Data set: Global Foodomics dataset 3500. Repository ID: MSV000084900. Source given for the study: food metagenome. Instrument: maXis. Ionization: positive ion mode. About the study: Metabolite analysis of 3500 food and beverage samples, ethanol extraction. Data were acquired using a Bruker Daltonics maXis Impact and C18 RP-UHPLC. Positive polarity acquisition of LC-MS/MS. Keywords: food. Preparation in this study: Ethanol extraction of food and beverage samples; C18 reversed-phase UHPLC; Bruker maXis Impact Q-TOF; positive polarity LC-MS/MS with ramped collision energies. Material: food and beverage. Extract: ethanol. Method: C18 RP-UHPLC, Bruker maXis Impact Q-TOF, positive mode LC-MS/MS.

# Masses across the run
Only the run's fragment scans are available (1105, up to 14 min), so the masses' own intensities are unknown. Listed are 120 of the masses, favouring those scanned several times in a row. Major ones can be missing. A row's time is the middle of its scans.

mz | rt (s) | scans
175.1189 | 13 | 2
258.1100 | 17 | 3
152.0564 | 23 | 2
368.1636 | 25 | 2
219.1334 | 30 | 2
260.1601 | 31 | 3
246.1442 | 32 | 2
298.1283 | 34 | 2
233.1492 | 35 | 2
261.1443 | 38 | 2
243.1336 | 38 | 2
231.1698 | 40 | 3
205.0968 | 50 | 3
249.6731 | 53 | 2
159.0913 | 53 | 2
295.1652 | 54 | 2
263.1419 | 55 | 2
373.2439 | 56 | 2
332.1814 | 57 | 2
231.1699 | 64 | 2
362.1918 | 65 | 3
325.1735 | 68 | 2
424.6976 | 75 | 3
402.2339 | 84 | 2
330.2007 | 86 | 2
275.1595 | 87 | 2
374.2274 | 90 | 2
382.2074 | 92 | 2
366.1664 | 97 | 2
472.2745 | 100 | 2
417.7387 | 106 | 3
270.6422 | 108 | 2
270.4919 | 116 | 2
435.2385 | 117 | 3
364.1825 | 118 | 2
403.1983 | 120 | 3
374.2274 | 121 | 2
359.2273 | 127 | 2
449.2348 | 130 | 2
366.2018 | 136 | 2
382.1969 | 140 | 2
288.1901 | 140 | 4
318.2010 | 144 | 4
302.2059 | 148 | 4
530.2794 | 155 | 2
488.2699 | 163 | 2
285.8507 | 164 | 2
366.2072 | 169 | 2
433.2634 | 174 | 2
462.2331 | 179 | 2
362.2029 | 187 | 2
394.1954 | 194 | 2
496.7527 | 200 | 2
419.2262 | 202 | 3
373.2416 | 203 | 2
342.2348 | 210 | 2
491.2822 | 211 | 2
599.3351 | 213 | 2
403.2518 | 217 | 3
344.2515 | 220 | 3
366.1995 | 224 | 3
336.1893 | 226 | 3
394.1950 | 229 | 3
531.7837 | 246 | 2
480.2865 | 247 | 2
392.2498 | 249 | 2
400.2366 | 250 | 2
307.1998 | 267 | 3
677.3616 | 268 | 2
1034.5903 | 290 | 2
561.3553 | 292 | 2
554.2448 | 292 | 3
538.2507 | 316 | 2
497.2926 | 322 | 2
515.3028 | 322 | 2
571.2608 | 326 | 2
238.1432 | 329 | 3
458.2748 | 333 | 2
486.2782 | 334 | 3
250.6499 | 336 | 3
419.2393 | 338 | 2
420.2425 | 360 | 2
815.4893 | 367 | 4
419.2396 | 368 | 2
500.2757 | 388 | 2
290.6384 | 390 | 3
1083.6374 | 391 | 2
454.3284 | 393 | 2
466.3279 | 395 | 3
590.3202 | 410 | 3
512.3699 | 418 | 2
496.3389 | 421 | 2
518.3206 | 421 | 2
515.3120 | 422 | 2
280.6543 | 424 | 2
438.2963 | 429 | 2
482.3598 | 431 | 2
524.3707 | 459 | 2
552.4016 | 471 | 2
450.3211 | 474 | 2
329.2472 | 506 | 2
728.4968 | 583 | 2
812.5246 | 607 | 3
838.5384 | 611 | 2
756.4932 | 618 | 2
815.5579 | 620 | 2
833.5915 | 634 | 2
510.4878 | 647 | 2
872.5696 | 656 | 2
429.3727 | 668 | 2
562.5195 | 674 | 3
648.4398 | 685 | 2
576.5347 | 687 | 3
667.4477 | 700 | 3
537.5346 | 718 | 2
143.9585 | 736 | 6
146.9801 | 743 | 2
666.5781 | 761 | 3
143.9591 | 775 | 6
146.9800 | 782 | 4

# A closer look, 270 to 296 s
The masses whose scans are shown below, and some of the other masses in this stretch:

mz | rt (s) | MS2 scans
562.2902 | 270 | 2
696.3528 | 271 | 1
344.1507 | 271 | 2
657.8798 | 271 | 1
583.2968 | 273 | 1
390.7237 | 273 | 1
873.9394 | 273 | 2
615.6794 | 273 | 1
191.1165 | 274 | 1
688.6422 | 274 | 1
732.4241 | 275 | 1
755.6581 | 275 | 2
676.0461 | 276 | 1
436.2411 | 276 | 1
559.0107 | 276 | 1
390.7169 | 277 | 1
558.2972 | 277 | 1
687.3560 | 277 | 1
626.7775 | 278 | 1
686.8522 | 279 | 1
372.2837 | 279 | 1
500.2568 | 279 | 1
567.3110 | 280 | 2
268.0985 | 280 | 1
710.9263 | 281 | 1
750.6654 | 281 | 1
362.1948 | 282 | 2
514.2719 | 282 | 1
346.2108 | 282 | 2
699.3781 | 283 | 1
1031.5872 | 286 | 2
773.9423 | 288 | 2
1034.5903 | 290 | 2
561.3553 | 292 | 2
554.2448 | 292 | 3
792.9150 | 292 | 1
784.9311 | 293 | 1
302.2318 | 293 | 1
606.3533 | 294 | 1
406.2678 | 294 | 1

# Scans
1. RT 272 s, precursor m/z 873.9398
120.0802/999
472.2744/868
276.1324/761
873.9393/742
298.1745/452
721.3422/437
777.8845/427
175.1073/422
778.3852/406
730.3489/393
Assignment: Unknown.

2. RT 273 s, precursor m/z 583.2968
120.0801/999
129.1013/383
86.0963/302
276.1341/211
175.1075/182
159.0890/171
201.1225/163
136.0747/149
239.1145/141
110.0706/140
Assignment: Small ions: 110.0706 C5H8N3+, 86.0963 C5H12N+. Often a marker: 86.0963 (leucine or isoleucine immonium); isomers are possible.

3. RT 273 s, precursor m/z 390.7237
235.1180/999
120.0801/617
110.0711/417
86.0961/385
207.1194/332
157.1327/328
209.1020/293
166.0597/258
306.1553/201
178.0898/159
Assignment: Small ions: 86.0961 C5H12N+. Often a marker: 86.0961 (leucine or isoleucine immonium); isomers are possible.

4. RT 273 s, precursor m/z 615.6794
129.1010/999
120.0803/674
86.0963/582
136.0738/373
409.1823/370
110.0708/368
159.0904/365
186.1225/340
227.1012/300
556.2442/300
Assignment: Small ions: 159.0904 C10H11N2+, 110.0708 C5H8N3+, 86.0963 C5H12N+. Often a marker: 159.0904 (tryptophan immonium), 110.0708 (histidine immonium); isomers are possible.

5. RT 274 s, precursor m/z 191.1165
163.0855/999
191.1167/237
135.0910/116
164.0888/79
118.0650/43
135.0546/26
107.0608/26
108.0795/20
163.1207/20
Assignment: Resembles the [M+H]+ spectrum of 1,2,3,4,6,7,8,9-Octahydrophenazine (C1CCc2nc3c(nc2C1)CCCC3, m/z 189.1386); the precursor differs by +O -CH2. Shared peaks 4, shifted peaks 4. Formula C11H14N2O, [M+H]+. Treat the relationship as a lead only.
Peaks:
118.0650 = C8H8N+ loss of C3H7NO
135.0546 = C7H7N2O+ loss of C4H8
135.0910 = C8H11N2+ loss of C3H4O
163.0855 = C9H11N2O+ loss of C2H4
191.1167 = C11H15N2O+ precursor

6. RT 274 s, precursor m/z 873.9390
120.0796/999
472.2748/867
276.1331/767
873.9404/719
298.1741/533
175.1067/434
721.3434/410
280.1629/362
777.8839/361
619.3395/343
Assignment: No confident match or formula.

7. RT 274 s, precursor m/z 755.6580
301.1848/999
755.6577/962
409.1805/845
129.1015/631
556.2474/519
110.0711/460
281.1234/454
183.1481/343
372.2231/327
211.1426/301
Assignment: Not annotated.

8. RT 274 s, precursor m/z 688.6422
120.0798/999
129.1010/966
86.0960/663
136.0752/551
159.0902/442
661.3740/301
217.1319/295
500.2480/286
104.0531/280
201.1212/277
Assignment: Small ions: 136.0752 C8H10NO+, 86.0960 C5H12N+. Often a marker: 136.0752 (tyrosine immonium), 86.0960 (leucine or isoleucine immonium); isomers are possible.

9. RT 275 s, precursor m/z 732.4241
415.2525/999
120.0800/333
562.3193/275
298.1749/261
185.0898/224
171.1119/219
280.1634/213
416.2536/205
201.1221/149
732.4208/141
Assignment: Likely formula C36H57N7O9 ([M+H]+, ion C36H58N7O9+). Confidence 0.92.
Peaks:
171.1119 = C8H15N2O2+
185.0898 = C6H11N5O2+•
201.1221 = C9H17N2O3+
298.1749 = C14H24N3O4+
732.4208 = C36H58N7O9+ precursor

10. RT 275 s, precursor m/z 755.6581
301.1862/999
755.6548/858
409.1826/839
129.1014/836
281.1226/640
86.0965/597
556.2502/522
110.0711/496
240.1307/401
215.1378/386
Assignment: Small ions: 86.0965 C5H12N+. Often a marker: 86.0965 (leucine or isoleucine immonium); isomers are possible.

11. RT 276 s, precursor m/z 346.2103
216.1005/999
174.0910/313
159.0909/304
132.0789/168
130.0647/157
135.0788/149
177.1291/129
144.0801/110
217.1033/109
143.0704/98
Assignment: [M+H]+ of C19H27N3O3; a weak lead is CCOC(=O)C(Cc1c[nH]c2ccccc12)NC(=O)C(N)CC(C)C or something close to it. Confidence 0.60. Likely class: Carboxylic acids and derivatives.
Peaks:
130.0647 = C9H8N+
135.0788 = C7H9N3+•
143.0704 = C7H11O3+
144.0801 = C10H10N+
159.0909 = C10H11N2+
174.0910 = C11H12NO+
216.1005 = C13H14NO2+

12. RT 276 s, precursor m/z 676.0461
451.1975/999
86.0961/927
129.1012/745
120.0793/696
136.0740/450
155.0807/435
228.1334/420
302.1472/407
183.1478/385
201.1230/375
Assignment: Small ions: 86.0961 C5H12N+. Often a marker: 86.0961 (leucine or isoleucine immonium); isomers are possible.

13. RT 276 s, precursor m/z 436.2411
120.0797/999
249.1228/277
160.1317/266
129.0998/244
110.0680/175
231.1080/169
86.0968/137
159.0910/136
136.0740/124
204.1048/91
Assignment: Small ions: 159.0910 C10H11N2+, 86.0968 C5H12N+.

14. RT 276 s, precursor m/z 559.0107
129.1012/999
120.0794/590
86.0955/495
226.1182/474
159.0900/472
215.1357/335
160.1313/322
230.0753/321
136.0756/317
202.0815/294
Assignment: Small ions: 136.0756 C8H10NO+, 86.0955 C5H12N+. Often a marker: 136.0756 (tyrosine immonium); isomers are possible.

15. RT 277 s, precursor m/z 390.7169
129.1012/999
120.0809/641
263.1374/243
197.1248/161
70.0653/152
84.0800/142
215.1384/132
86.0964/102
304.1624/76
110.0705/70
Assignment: Small ions: 110.0705 C5H8N3+, 86.0964 C5H12N+, 84.0800 C5H10N+, 70.0653 C4H8N+. Often a marker: 70.0653 (proline immonium); isomers are possible.

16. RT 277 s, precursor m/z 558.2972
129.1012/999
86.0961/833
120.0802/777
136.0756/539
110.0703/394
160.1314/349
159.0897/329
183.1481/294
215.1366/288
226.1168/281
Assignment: Small ions: 136.0756 C8H10NO+, 110.0703 C5H8N3+, 86.0961 C5H12N+. Often a marker: 136.0756 (tyrosine immonium), 110.0703 (histidine immonium); isomers are possible. Candidate ion formulas, none certain: C21H44N5O12+ 0.11.

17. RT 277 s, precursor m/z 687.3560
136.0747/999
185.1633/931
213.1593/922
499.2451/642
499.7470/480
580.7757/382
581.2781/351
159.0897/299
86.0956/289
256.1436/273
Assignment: Small ions: 86.0956 C5H12N+. Often a marker: 86.0956 (leucine or isoleucine immonium); isomers are possible.

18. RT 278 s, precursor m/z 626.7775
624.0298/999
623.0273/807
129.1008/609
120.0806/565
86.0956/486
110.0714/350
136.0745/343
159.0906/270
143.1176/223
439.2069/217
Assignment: Small ions: 159.0906 C10H11N2+, 143.1176 C7H15N2O+, 86.0956 C5H12N+. Often a marker: 159.0906 (tryptophan immonium), 86.0956 (leucine or isoleucine immonium); isomers are possible.

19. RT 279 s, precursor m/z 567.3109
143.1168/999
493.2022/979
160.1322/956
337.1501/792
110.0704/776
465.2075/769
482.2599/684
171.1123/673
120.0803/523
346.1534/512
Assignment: Small ions: 110.0704 C5H8N3+. Often a marker: 110.0704 (histidine immonium); isomers are possible.

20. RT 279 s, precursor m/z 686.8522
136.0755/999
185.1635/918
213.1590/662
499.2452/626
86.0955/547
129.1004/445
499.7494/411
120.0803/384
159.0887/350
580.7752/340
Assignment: Small ions: 136.0755 C8H10NO+, 86.0955 C5H12N+. Often a marker: 136.0755 (tyrosine immonium), 86.0955 (leucine or isoleucine immonium); isomers are possible.

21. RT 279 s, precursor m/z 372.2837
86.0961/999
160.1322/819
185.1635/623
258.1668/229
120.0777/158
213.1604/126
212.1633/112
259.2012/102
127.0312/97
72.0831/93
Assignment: Likely formula C19H37N3O4 ([M+H]+, ion C19H38N3O4+). Confidence 0.93. Likely class: Polypeptides.
Peaks:
86.0961 = C5H12N+
160.1322 = C8H18NO2+
185.1635 = C10H21N2O+
212.1633 = C12H22NO2+
259.2012 = C13H27N2O3+

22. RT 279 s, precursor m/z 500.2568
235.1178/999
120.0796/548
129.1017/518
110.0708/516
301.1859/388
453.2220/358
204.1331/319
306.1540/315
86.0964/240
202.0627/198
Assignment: Small ions: 110.0708 C5H8N3+, 86.0964 C5H12N+. Often a marker: 110.0708 (histidine immonium), 86.0964 (leucine or isoleucine immonium); isomers are possible.

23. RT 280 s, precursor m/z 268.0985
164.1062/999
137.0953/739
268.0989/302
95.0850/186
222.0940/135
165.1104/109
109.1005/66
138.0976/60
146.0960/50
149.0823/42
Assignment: Mass differences fit CH2O2 to 222.0940. Candidate ion formulas, none certain: C13H18NO3S+ 0.64. If right, neutral C13H17NO3S, [M+H]+. If C13H18NO3S+: assigned product ions: 222.0940 C12H16NOS+, 164.1062 C10H14NO+, 146.0960 C10H12N+, 137.0953 C9H13O+, 109.1005 C8H13+, 95.0850 C7H11+.

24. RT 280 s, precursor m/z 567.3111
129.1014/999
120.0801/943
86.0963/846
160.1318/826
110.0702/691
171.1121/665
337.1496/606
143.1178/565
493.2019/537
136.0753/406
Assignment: Small ions: 143.1178 C7H15N2O+, 136.0753 C8H10NO+, 110.0702 C5H8N3+, 86.0963 C5H12N+. Often a marker: 136.0753 (tyrosine immonium), 110.0702 (histidine immonium), 86.0963 (leucine or isoleucine immonium); isomers are possible.

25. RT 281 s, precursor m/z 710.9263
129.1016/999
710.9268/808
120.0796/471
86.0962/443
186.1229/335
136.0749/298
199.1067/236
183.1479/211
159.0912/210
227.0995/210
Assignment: Small ions: 159.0912 C10H11N2+, 86.0962 C5H12N+. Often a marker: 159.0912 (tryptophan immonium), 86.0962 (leucine or isoleucine immonium); isomers are possible.

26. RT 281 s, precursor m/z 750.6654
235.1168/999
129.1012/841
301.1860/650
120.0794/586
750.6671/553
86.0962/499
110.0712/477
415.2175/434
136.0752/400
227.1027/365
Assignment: Small ions: 86.0962 C5H12N+. Often a marker: 86.0962 (leucine or isoleucine immonium); isomers are possible.

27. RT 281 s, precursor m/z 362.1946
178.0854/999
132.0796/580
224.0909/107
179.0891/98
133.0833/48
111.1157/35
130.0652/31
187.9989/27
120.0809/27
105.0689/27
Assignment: Likely formula C20H27NO5 ([M+H]+, ion C20H28NO5+). Confidence 0.74. Likely class: Carboxylic acids and derivatives.
Peaks:
132.0796 = C9H10N+
178.0854 = C10H12NO2+
224.0909 = C11H14NO4+

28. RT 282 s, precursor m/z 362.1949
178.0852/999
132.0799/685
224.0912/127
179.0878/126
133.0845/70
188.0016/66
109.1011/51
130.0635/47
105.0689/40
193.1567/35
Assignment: Likely formula C20H27NO5 ([M+H]+, ion C20H28NO5+). Confidence 0.73. Likely class: Carboxylic acids and derivatives.
Peaks:
109.1011 = C8H13+
132.0799 = C9H10N+
178.0852 = C10H12NO2+
224.0912 = C11H14NO4+

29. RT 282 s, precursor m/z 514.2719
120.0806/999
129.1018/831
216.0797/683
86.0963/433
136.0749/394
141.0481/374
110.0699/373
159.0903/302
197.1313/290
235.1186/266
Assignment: Small ions: 86.0963 C5H12N+. Often a marker: 86.0963 (leucine or isoleucine immonium); isomers are possible.

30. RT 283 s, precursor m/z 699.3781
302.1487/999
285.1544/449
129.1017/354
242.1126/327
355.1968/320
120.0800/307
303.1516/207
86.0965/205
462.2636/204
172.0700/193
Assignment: Small ions: 86.0965 C5H12N+. Often a marker: 86.0965 (leucine or isoleucine immonium); isomers are possible.

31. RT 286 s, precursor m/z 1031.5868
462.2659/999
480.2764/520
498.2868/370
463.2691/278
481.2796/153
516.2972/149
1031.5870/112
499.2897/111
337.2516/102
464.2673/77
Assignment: The ion is C52H91N2O14S2+. Confidence 1.00. Likely class: Steroids and steroid derivatives.
Peaks:
462.2659 = C26H40NO4S+
464.2673 = C22H42NO7S+
1031.5870 = C52H91N2O14S2+ precursor

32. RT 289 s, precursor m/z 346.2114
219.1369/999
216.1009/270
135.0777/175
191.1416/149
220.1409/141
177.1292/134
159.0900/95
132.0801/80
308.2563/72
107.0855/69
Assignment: Small ions: 132.0801 C9H10N+, 107.0855 C8H11+. Candidate ion formulas, none certain: C19H28N3O3+ 0.36.

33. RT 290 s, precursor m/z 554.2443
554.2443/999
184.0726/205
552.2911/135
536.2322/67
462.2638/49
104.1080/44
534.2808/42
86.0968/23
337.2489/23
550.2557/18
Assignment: Mass differences fit H2O to 536.2322. Small ions: 86.0968 C5H12N+.

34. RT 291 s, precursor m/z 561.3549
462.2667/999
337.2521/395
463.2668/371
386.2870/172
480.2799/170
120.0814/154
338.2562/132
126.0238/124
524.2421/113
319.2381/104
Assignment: Likely formula C28H49NO7S ([M+NH4]+, ion C28H53N2O7S+). Confidence 0.79. Likely class: Steroids and steroid derivatives.
Peaks:
126.0238 = C5H6N2S+•
319.2381 = C19H31N2O2+
337.2521 = C16H37N2O3S+
462.2667 = C26H40NO4S+

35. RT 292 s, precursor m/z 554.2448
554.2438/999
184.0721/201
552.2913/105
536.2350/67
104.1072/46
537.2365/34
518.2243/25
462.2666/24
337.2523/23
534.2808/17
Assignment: Mass differences fit H2O to 536.2350, 2 H2O to 518.2243. Small ions: 104.1072 C5H14NO+. Often a marker: 104.1072 (choline); isomers are possible.

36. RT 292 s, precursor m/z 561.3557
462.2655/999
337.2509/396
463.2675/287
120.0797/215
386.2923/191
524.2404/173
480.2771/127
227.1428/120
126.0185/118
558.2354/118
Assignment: Likely formula C28H49NO7S ([M+NH4]+, ion C28H53N2O7S+). Confidence 0.79. Likely class: Steroids and steroid derivatives.
Peaks:
126.0185 = C5H4NO3+
227.1428 = C16H19O+
337.2509 = C16H37N2O3S+
462.2655 = C26H40NO4S+
480.2771 = C26H42NO5S+

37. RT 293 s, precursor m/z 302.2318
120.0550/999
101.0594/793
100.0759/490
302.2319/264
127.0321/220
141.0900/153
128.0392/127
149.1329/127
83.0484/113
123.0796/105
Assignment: Small ions: 120.0550 C6H6N3+, 101.0594 C5H9O2+, 100.0759 C5H10NO+.

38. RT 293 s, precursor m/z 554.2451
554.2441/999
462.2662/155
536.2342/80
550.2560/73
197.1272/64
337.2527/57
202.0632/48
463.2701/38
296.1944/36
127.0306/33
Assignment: Mass differences fit H2O to 536.2342.

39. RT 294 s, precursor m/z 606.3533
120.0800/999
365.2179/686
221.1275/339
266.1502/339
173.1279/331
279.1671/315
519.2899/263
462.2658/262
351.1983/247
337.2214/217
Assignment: Unknown.

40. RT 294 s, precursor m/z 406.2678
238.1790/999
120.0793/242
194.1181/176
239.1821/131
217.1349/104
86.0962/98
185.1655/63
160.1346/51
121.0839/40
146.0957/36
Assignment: Likely formula C22H35N3O4 ([M+H]+, ion C22H36N3O4+). A better scan would help confirm this. Confidence 0.72.
Peaks:
86.0962 = C5H12N+
238.1790 = C14H24NO2+

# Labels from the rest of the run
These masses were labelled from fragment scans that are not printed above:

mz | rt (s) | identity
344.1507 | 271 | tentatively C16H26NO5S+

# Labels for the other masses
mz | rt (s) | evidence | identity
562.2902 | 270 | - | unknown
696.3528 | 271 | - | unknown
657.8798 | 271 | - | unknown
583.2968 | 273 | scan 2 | unknown
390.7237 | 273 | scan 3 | unknown
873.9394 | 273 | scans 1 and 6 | unknown
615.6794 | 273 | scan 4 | unknown
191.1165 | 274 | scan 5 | probably C11H14N2O [M+H]+
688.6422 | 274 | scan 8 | unknown
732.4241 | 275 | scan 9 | probably C36H57N7O9 [M+H]+
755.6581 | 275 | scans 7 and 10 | unknown
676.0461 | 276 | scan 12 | unknown
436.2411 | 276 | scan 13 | unknown
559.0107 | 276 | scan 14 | unknown
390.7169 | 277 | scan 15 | unknown
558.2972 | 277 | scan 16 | unknown
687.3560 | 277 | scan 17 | unknown
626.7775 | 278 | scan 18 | unknown
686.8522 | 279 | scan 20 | unknown
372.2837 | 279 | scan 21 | probably C19H37N3O4 [M+H]+
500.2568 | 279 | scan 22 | unknown
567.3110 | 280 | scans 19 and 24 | unknown
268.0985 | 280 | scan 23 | unknown
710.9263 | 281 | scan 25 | unknown
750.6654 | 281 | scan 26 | unknown
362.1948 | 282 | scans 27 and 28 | probably C20H27NO5 [M+H]+
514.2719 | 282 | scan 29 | unknown
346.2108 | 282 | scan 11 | tentatively CCOC(=O)C(Cc1c[nH]c2ccccc12)NC(=O)C(N)CC(C)C or an isomer, C19H27N3O3 [M+H]+
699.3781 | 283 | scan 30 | unknown
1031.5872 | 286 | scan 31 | C52H91N2O14S2+
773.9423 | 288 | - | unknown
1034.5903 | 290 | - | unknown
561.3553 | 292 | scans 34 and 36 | probably C28H49NO7S [M+NH4]+
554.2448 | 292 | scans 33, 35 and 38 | unknown
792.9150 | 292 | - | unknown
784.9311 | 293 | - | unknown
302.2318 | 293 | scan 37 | unknown
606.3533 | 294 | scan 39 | unknown
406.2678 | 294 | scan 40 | probably C22H35N3O4 [M+H]+